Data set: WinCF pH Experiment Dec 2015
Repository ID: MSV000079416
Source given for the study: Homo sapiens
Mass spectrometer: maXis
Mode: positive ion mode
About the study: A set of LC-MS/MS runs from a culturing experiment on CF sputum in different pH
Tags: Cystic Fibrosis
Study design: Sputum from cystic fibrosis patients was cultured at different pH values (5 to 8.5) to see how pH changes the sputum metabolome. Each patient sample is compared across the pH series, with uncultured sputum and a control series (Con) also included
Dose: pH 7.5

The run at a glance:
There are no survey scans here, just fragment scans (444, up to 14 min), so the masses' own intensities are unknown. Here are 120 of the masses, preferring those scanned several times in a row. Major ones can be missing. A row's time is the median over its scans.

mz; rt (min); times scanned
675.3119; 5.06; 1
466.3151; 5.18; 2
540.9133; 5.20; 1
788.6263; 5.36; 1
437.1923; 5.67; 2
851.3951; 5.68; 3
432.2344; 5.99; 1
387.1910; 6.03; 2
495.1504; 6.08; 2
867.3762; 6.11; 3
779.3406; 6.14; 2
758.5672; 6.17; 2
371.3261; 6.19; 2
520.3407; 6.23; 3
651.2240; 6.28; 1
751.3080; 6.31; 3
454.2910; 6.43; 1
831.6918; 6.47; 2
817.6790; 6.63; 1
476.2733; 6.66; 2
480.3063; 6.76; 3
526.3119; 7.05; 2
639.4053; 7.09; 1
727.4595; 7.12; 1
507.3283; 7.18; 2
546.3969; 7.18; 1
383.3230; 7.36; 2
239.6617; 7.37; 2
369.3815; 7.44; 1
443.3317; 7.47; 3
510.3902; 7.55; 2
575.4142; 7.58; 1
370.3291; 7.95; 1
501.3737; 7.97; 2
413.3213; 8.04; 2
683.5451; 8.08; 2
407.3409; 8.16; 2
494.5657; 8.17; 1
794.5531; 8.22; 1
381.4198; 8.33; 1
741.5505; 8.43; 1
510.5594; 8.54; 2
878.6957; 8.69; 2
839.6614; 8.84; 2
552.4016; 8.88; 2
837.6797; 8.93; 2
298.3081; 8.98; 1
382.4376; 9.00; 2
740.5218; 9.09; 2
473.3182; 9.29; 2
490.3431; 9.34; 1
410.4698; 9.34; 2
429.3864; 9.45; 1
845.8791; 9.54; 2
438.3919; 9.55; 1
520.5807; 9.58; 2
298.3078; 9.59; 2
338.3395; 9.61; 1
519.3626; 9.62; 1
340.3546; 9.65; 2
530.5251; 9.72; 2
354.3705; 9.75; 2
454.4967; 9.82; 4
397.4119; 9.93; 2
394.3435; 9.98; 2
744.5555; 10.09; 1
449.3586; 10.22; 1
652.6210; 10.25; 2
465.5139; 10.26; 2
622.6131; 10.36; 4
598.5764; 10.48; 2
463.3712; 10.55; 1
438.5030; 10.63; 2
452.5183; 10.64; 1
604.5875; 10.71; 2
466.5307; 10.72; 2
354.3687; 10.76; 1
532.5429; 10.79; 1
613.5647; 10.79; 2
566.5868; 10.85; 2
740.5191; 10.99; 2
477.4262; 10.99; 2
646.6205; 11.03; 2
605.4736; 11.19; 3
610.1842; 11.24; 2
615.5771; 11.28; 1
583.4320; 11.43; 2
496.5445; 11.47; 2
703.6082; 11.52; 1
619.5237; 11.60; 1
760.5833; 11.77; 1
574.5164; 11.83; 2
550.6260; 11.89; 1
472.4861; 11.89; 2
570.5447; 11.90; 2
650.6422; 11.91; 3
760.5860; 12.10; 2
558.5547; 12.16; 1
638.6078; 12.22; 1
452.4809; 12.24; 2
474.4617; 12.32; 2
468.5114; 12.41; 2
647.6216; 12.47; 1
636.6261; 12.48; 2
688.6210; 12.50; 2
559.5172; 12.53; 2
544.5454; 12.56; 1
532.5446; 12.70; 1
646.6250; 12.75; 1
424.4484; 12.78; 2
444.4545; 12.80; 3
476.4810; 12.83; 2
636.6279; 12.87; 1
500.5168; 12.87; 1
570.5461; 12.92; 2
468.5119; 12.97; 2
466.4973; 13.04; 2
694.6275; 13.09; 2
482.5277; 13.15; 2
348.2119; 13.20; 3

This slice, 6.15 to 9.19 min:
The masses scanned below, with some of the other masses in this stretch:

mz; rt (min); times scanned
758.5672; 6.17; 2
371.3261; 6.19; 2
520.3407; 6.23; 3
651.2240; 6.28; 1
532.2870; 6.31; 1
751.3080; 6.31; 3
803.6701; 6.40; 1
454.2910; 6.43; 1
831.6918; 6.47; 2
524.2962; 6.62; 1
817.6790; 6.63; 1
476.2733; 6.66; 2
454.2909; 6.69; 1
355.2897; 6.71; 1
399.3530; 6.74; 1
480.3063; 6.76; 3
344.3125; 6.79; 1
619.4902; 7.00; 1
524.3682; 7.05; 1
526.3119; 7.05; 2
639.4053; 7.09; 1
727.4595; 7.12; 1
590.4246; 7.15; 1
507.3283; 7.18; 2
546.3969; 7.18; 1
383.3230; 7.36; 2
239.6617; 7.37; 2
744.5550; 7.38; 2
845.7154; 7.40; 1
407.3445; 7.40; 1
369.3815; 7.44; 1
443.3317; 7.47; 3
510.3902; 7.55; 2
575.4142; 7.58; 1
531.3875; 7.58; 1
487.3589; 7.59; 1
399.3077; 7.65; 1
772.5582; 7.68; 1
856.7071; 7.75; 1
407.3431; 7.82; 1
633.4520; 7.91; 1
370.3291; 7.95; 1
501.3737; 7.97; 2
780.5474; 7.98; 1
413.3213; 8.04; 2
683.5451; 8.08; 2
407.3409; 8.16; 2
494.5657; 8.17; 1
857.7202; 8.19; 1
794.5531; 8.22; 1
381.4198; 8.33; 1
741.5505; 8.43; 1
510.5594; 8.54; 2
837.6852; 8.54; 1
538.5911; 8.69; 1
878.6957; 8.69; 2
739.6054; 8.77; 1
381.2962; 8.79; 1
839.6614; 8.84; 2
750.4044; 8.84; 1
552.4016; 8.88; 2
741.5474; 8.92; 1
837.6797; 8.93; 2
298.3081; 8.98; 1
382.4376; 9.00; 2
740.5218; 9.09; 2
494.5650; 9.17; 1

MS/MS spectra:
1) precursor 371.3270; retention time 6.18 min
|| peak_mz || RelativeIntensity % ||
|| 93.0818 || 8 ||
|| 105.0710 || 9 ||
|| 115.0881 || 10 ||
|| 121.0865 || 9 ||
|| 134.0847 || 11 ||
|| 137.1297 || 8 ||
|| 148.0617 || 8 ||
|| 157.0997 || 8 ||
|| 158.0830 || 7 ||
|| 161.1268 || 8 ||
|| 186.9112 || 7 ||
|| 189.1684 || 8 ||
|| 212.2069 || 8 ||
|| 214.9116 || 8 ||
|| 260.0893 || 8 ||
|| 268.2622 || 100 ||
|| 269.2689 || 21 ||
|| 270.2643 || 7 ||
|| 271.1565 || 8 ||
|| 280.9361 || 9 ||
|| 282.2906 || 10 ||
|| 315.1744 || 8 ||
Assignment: Best ion formula, uncertain: C21H43N2O3+. A better scan would help confirm this. Confidence 0.79.
Assigned peaks: 268.2622: C17H34NO+; 161.1268: C7H17N2O2+; 157.0997: C12H13+; 121.0865: C5H13O3+

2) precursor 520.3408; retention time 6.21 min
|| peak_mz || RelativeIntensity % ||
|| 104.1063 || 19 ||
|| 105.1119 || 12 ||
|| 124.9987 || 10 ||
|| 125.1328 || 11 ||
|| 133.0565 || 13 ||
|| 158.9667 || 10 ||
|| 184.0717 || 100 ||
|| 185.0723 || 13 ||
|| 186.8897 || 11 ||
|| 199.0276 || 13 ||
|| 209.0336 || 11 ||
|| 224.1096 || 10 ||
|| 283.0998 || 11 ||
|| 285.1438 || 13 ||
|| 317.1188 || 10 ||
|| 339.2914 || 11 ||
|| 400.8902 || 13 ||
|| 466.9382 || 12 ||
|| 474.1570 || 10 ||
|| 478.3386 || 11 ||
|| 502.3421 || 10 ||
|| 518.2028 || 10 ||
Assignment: A weak lead: LPC 18:2, C26H50NO7P, [M+H]+. A better scan would help confirm this. Confidence 0.52.
Assigned peaks: 339.2914: C24H37N+•; 285.1438: C11H26O6P+; 125.1328: C9H17+; 124.9987: C2H6O4P+; 104.1063: C5H14NO+

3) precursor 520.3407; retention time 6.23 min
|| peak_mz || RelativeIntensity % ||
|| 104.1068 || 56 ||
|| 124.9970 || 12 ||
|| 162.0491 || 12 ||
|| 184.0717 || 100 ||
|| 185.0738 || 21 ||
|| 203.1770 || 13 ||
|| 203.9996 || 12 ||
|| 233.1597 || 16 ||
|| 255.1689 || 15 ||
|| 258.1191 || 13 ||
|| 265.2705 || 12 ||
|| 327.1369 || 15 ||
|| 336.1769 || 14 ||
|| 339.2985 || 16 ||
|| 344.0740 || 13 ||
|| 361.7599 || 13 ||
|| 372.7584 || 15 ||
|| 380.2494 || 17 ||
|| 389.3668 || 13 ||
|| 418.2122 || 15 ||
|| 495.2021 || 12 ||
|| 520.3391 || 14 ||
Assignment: Ion formula C26H51NO7P+; adduct and structure open. A better scan would help confirm this.

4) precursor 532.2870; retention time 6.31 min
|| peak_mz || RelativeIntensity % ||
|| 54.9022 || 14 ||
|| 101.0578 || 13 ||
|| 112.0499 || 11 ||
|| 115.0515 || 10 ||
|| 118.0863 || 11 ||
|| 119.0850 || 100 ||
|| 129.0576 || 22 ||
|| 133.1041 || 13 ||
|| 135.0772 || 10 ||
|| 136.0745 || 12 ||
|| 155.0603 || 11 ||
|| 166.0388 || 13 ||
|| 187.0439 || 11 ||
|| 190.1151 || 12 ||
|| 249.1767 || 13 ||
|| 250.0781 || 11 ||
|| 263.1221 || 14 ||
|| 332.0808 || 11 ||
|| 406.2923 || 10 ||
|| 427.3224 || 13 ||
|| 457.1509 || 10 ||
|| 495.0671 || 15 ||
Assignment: Small ions: 119.0850 C9H11+, 118.0863 C5H12NO2+.

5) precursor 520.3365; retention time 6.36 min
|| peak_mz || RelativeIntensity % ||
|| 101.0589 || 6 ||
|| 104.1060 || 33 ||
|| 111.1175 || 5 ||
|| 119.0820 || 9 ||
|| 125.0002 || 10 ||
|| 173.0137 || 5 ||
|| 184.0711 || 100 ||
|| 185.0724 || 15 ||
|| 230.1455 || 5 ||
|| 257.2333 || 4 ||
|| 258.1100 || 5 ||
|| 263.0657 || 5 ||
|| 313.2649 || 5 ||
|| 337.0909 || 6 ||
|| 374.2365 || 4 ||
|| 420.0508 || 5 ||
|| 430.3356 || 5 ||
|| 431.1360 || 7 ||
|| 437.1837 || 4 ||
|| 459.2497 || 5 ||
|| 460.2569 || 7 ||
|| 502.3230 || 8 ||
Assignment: LPC 18:2, C26H50NO7P, [M+H]+; lysophosphatidylcholine by its class-specific fragments.
Assigned peaks: 263.0657: C10H16O6P+; 125.0002: C2H6O4P+; 111.1175: C8H15+; 104.1060: C5H14NO+; 101.0589: C5H9O2+

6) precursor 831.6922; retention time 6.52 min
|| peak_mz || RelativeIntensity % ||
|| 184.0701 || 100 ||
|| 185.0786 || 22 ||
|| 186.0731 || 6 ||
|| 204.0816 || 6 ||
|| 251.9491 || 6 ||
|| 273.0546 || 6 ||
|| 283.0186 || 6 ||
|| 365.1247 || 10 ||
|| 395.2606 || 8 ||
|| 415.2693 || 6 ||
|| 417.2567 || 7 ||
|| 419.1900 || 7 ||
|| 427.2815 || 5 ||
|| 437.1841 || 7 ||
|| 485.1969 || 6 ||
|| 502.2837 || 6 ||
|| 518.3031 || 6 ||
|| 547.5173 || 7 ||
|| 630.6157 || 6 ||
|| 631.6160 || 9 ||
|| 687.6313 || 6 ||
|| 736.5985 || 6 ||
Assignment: Best ion formula, uncertain: C47H96N2O7P+.

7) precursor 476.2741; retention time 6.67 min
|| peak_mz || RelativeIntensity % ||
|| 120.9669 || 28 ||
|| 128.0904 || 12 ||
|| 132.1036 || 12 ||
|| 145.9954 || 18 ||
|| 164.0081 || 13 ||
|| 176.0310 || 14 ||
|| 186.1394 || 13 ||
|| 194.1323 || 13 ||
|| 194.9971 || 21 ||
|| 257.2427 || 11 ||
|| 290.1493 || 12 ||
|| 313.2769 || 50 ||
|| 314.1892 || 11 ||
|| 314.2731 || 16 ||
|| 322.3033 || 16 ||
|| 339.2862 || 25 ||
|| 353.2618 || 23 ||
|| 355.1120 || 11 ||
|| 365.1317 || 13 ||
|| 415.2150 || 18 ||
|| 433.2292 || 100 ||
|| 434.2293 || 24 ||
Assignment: A weak lead: LPE 16:0, C21H44NO7P, [M+Na]+.

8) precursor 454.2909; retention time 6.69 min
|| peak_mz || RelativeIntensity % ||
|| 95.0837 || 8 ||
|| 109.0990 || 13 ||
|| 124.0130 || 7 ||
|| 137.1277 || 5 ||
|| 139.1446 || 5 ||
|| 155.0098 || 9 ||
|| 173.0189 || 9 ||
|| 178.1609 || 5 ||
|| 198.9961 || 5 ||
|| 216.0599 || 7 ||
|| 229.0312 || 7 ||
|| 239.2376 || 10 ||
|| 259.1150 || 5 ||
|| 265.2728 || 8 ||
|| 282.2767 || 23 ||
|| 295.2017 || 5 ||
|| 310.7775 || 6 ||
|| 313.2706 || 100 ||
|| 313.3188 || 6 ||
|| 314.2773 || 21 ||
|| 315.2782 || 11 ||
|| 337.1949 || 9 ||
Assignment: Comes out with scan 7, and together they fit one molecule, C21H44NO7P, as [M+Na]+ there and [M+H]+ here. Level 3: LPE 16:0 | C21H44NO7P | [M+H]+.
Assigned peaks: 313.2706: C19H37O3+; 295.2017: C14H32O4P+; 282.2767: C18H36NO+; 239.2376: C16H31O+; 155.0098: C3H8O5P+

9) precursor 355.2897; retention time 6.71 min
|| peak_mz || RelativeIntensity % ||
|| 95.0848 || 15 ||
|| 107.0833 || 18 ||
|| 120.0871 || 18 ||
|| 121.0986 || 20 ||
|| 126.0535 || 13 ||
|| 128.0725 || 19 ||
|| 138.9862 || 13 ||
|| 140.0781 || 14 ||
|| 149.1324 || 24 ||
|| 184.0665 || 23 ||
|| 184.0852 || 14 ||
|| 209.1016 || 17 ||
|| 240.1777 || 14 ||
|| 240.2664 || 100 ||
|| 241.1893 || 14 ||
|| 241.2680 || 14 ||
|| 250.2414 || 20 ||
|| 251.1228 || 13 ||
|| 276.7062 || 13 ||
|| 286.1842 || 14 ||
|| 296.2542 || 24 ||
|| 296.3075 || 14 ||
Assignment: Small ions: 149.1324 C11H17+, 95.0848 C7H11+.

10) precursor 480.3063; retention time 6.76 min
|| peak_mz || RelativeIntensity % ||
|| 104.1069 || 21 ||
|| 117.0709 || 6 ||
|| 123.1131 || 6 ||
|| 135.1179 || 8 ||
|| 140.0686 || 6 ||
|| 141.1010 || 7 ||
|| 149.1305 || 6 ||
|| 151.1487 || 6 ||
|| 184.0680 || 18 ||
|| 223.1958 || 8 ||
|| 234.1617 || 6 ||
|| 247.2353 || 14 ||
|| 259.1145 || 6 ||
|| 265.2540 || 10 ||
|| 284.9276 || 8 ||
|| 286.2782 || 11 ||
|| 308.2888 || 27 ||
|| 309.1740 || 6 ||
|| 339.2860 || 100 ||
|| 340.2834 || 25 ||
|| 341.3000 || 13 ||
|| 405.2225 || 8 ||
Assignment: Best ion formula, uncertain: C23H47NO7P+. Confidence 0.80. Class: Glycerophospholipids. A better scan would help confirm this.
Assigned peaks: 340.2834: C20H38NO3+; 339.2860: C21H39O3+; 104.1069: C5H14NO+

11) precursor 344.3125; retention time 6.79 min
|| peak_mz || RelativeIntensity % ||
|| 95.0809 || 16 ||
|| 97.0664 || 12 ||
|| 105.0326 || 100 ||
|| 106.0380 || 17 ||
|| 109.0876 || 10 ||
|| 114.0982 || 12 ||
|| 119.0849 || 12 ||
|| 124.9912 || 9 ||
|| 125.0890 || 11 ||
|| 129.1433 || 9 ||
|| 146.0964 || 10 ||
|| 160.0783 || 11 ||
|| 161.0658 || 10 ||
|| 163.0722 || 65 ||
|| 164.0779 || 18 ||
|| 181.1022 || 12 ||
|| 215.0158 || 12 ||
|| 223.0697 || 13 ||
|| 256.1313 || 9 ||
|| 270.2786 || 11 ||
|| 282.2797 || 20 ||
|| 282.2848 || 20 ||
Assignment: Best ion formula, uncertain: C20H42NO3+. A better scan would help confirm this. Some main peaks are unassigned, so the spectrum may be mixed.

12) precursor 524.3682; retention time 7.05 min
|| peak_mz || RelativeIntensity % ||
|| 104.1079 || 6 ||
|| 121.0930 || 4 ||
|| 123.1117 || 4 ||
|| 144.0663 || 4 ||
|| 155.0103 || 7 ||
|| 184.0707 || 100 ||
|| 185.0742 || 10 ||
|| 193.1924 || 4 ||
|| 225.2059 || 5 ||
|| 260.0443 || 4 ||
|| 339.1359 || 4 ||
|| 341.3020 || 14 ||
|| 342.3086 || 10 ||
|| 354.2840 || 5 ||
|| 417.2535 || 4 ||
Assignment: Ion formula C26H55NO7P+; adduct and structure open. A better scan would help confirm this.

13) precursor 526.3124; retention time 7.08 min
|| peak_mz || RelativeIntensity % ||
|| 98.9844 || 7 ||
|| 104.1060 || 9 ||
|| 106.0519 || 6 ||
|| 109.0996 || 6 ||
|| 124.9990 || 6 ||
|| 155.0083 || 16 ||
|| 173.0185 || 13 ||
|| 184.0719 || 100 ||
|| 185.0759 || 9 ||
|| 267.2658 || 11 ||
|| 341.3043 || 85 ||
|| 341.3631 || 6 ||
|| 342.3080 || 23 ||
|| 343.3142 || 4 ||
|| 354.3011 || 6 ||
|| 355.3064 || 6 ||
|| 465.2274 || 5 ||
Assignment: A weak lead: LPS 18:0, C24H48NO9P, [M+H]+. Confidence 0.56.
Assigned peaks: 354.3011: C21H40NO3+; 341.3043: C21H41O3+; 267.2658: C18H35O+; 124.9990: C2H6O4P+; 109.0996: C8H13+; 104.1060: C5H14NO+; 98.9844: H4O4P+

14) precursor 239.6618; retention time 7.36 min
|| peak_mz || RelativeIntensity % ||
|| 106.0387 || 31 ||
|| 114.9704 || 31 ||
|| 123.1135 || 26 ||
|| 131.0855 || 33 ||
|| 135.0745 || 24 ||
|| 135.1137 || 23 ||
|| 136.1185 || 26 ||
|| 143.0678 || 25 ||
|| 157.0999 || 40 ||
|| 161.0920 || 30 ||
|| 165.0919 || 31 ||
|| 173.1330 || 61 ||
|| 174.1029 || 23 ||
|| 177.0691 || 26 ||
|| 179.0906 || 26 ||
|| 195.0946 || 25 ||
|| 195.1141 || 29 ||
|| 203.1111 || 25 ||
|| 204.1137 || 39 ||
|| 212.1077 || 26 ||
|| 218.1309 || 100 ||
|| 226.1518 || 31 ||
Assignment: Unassigned.

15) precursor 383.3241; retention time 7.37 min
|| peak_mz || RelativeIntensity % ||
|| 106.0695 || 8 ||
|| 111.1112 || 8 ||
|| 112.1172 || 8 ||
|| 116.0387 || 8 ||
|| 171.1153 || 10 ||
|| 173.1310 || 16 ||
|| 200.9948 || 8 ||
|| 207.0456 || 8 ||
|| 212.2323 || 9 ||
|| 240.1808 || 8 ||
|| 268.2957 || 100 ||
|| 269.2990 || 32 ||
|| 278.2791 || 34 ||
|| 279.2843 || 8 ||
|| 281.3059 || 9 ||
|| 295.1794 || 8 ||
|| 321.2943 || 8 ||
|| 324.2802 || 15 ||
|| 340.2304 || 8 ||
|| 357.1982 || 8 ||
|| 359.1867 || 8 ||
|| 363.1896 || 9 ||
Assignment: Best ion formula, uncertain: C22H43N2O3+. A better scan would help confirm this.

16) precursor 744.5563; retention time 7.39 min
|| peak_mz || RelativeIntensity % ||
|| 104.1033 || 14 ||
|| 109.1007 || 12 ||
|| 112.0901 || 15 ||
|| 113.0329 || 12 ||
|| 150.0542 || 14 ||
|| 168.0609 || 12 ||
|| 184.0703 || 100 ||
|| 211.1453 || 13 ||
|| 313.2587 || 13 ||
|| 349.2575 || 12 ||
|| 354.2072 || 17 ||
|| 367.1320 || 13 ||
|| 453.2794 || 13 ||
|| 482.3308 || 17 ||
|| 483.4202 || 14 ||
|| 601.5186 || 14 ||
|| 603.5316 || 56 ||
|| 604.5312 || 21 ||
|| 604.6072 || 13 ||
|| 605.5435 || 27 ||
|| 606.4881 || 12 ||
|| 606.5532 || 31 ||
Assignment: Best ion formula, uncertain: C40H79N3O7P+. A better scan would help confirm this. Confidence 0.71.
Assigned peaks: 606.4881: C36H67N2O3P+•; 482.3308: C22H49N3O6P+; 211.1453: C9H24O3P+; 150.0542: C8H8NO2+; 109.1007: C8H13+

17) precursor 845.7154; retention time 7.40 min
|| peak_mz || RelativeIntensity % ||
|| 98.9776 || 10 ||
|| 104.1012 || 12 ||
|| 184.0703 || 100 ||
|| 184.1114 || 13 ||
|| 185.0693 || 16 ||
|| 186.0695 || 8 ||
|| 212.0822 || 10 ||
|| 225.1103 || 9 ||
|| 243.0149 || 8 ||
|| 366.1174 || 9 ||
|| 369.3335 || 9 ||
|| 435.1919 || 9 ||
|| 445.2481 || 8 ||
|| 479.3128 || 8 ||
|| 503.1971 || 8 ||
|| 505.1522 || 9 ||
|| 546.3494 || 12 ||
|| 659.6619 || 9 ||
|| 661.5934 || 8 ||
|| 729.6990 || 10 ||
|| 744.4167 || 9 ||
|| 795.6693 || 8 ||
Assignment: Best ion formula, uncertain: C47H98N4O6P+. This ion alone may not settle the call. Confidence 0.57.
Assigned peaks: 369.3335: C23H45O3+; 185.0693: C11H9N2O+; 184.1114: C13H14N+

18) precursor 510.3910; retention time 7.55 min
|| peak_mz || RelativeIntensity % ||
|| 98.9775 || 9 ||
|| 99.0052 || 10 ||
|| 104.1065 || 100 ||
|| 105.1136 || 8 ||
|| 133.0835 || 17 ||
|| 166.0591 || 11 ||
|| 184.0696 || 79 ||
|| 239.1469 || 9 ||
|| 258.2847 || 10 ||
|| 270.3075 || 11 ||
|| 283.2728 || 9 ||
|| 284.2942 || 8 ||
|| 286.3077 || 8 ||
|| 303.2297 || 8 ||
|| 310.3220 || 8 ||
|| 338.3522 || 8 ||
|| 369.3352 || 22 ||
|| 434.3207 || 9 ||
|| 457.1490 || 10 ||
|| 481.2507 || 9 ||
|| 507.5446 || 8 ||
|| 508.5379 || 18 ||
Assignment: A weak lead: LPC O-18:0, C26H56NO6P, [M+H]+. Some main peaks are unassigned, so the spectrum may be mixed.

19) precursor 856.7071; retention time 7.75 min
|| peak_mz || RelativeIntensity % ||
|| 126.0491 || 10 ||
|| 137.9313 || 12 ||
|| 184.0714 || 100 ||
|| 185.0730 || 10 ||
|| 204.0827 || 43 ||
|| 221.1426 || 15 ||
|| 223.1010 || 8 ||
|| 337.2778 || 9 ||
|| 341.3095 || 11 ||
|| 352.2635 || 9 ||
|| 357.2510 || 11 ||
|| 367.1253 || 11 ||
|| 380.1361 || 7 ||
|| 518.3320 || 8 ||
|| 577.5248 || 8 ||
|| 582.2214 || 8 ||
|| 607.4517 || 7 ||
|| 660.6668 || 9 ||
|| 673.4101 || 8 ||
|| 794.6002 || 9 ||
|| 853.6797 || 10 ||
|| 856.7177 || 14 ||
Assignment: Lipid: PC O-42:2 (C50H98NO7P, [M+H]+).
Assigned peaks: 856.7177: C50H99NO7P+ (precursor); 352.2635: C24H34NO+

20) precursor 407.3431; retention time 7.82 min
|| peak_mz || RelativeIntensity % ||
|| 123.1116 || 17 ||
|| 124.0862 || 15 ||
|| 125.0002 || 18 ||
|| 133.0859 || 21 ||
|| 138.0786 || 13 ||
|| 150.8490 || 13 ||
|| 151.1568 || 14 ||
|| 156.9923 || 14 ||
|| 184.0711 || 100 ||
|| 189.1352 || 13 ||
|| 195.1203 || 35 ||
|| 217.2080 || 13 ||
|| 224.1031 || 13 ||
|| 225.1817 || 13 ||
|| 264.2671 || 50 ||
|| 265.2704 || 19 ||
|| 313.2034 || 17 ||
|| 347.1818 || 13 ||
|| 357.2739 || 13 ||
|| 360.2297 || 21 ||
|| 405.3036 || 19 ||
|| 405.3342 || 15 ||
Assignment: Small ions: 133.0859 C6H13O3+. Commonly read as 133.0859 (polyethylene glycol unit), though other structures fit.

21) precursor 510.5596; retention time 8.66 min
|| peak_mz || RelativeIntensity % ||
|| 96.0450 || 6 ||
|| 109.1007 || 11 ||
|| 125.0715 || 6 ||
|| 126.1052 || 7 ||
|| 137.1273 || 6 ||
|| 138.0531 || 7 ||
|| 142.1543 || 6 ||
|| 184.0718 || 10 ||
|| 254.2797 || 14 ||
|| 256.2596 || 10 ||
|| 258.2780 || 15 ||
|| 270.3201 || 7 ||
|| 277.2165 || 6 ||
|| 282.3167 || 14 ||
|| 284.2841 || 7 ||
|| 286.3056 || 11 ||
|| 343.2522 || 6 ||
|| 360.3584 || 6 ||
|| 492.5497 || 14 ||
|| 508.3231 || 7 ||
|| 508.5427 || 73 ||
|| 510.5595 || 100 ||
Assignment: Best ion formula, uncertain: C34H72NO+.

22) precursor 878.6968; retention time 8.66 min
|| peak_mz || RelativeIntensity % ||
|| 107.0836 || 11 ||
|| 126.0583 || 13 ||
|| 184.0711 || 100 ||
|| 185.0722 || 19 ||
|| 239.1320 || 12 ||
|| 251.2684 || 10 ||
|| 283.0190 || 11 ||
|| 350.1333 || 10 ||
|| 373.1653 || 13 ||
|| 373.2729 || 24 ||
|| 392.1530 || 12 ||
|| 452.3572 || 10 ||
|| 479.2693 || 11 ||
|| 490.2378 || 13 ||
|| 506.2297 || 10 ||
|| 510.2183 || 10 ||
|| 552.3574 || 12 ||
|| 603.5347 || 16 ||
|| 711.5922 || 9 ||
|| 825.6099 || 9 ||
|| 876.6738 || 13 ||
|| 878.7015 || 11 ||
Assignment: Best ion formula, uncertain: C52H97NO7P+. Confidence 0.57.
Assigned peaks: 878.7015: C52H97NO7P+ (precursor); 603.5347: C39H71O4+; 552.3574: C31H53O6P+•; 373.2729: C24H37O3+; 350.1333: C14H25NO7P+

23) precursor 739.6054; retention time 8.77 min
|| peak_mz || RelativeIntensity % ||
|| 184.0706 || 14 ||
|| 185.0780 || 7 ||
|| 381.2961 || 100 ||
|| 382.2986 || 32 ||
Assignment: Ion formula C42H84NaO8+; adduct and structure open. Confidence 0.96.
Assigned peaks: 185.0780: C7H14NaO4+

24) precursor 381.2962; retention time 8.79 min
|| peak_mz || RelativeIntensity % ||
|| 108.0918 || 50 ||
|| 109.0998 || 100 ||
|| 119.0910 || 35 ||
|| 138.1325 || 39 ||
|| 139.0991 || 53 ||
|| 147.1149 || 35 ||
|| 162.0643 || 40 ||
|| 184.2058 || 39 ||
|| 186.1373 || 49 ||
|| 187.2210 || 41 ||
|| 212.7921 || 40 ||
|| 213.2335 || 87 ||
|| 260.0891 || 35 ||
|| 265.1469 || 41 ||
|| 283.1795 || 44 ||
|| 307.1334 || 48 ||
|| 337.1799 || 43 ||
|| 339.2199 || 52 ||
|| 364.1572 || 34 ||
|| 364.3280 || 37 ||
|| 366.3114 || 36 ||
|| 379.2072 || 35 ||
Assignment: Best ion formula, uncertain: C21H42NaO4+. This ion alone may not settle the call.

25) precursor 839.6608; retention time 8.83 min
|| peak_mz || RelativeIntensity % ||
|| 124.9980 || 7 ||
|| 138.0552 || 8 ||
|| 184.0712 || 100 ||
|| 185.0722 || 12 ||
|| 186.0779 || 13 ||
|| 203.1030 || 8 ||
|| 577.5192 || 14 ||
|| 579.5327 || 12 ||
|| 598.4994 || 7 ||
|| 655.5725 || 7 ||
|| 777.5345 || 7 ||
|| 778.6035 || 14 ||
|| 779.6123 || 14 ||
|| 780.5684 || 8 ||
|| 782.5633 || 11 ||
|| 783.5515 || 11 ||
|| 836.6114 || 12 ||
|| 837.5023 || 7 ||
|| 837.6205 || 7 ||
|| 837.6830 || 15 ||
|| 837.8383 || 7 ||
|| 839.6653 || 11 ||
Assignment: C48H92N2O7P+; most likely C48H88NO7P as [M+NH4]+. No structure assigned. Confidence 0.74. Class: Glycerophospholipids.
Assigned peaks: 839.6653: C48H92N2O7P+ (precursor); 779.6123: C46H86NO6P+•; 778.6035: C46H85NO6P+ (C2H7NO lost); 203.1030: C8H15N2O4+; 138.0552: C7H8NO2+; 124.9980: C4HN2O3+

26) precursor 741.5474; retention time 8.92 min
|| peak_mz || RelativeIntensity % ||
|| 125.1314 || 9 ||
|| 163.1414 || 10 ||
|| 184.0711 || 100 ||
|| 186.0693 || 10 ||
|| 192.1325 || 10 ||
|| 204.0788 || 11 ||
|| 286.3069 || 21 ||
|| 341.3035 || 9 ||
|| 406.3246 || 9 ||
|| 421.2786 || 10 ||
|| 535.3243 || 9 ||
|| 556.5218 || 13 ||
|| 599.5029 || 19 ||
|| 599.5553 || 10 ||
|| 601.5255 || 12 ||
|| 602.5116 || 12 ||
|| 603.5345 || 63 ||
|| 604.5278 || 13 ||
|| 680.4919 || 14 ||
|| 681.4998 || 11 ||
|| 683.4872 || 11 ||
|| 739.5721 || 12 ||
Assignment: Best ion formula, uncertain: C41H78N2O7P+.
Assigned peaks: 683.4872: C38H70NO7P+•; 604.5278: C38H70NO4+; 602.5116: C38H68NO4+; 421.2786: C20H42N2O5P+; 341.3035: C21H41O3+; 125.1314: C9H17+

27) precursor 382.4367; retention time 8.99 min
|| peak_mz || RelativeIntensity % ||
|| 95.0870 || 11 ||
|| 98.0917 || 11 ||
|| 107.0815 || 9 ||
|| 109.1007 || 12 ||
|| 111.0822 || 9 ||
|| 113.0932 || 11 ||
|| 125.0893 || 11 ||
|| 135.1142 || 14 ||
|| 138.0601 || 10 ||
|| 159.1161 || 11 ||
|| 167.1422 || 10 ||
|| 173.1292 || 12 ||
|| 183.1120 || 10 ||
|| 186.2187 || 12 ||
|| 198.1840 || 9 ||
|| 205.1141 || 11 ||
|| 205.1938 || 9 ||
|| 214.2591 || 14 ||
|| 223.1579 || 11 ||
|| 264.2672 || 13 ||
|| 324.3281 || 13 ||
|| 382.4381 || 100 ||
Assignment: Best ion formula, uncertain: C26H56N+. A better scan would help confirm this. Some main peaks are unassigned, so the spectrum may be mixed.

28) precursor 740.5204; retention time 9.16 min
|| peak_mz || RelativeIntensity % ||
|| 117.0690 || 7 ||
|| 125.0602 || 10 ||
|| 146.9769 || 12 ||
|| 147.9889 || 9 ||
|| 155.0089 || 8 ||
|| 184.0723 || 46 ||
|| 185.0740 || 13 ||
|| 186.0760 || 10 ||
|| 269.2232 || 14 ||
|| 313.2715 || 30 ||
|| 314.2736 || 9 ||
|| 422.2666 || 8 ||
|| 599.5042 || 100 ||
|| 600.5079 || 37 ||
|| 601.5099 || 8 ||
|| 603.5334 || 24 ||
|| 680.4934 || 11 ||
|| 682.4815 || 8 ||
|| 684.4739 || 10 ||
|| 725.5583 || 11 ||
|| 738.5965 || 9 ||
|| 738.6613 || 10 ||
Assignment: Ion formula C41H75NO8P+; adduct and structure open. Confidence 0.99. Class: Glycerophospholipids.
Assigned peaks: 682.4815: C38H69NO7P+ (C3H6O lost); 603.5334: C39H71O4+; 599.5042: C39H67O4+; 422.2666: C20H41NO6P+; 313.2715: C19H37O3+; 155.0089: C3H8O5P+; 125.0602: C7H9O2+; 117.0690: C9H9+

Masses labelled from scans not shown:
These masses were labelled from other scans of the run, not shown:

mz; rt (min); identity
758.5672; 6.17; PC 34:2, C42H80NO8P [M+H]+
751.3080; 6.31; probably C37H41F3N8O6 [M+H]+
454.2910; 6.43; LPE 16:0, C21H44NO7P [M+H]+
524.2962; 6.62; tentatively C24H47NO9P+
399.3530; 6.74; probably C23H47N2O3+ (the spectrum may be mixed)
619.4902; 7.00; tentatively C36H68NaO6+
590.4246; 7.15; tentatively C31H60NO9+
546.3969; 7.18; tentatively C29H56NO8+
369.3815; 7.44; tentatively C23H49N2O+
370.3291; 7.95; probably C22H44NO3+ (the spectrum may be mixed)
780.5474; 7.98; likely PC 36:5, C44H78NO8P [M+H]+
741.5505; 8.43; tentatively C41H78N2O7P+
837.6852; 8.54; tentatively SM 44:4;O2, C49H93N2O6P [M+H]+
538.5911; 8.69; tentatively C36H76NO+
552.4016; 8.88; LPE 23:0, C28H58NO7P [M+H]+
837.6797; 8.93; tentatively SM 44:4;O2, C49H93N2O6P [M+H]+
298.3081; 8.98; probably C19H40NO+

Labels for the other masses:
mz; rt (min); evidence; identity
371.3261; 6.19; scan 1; tentatively C21H43N2O3+
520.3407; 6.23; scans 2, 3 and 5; LPC 18:2, C26H50NO7P [M+H]+
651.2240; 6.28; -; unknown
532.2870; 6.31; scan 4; unknown
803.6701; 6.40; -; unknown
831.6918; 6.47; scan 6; tentatively C47H96N2O7P+
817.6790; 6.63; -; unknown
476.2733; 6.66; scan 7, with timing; probably [M+Na]+ of the molecule that gives 454.2909 (LPE 16:0)
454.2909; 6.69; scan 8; LPE 16:0, C21H44NO7P [M+H]+
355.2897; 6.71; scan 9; unknown
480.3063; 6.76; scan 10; tentatively C23H47NO7P+
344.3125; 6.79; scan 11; tentatively C20H42NO3+ (the spectrum may be mixed)
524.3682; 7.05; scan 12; probably C26H55NO7P+
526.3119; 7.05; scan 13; tentatively LPS 18:0, C24H48NO9P [M+H]+
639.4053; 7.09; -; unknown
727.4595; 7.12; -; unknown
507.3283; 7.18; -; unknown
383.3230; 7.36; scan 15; tentatively C22H43N2O3+
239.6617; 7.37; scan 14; unknown
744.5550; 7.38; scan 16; tentatively C40H79N3O7P+
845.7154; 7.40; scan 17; tentatively C47H98N4O6P+
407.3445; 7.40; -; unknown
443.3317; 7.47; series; probably a PEG-type polymer or detergent, one of a series 44.026 Da apart in neutral mass
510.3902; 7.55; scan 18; tentatively LPC O-18:0, C26H56NO6P [M+H]+ (the spectrum may be mixed)
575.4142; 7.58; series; probably a PEG-type polymer or detergent, one of a series 44.026 Da apart in neutral mass
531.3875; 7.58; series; probably a PEG-type polymer or detergent, one of a series 44.026 Da apart in neutral mass
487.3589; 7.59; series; probably a PEG-type polymer or detergent, one of a series 44.026 Da apart in neutral mass
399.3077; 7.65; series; probably a PEG-type polymer or detergent, one of a series 44.026 Da apart in neutral mass
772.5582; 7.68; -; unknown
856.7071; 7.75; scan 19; PC O-42:2, C50H98NO7P [M+H]+
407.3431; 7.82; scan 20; unknown
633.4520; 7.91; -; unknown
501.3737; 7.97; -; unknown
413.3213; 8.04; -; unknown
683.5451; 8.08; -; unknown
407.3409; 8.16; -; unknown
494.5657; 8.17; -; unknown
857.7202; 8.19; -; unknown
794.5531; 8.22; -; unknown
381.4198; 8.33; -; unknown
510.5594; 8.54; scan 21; tentatively C34H72NO+
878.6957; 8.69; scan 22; tentatively C52H97NO7P+
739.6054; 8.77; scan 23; C42H84NaO8+
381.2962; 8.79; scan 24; tentatively C21H42NaO4+
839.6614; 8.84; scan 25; probably C48H88NO7P [M+NH4]+
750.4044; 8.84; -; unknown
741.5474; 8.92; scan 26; tentatively C41H78N2O7P+
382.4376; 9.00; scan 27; tentatively C26H56N+ (the spectrum may be mixed)
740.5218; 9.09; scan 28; C41H75NO8P+
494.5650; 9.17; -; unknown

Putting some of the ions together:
- At 6.69 min, 2 masses probably come from one molecule, LPE 16:0 (C21H44NO7P): 454.2909 [M+H]+ and 476.2733 [M+Na]+.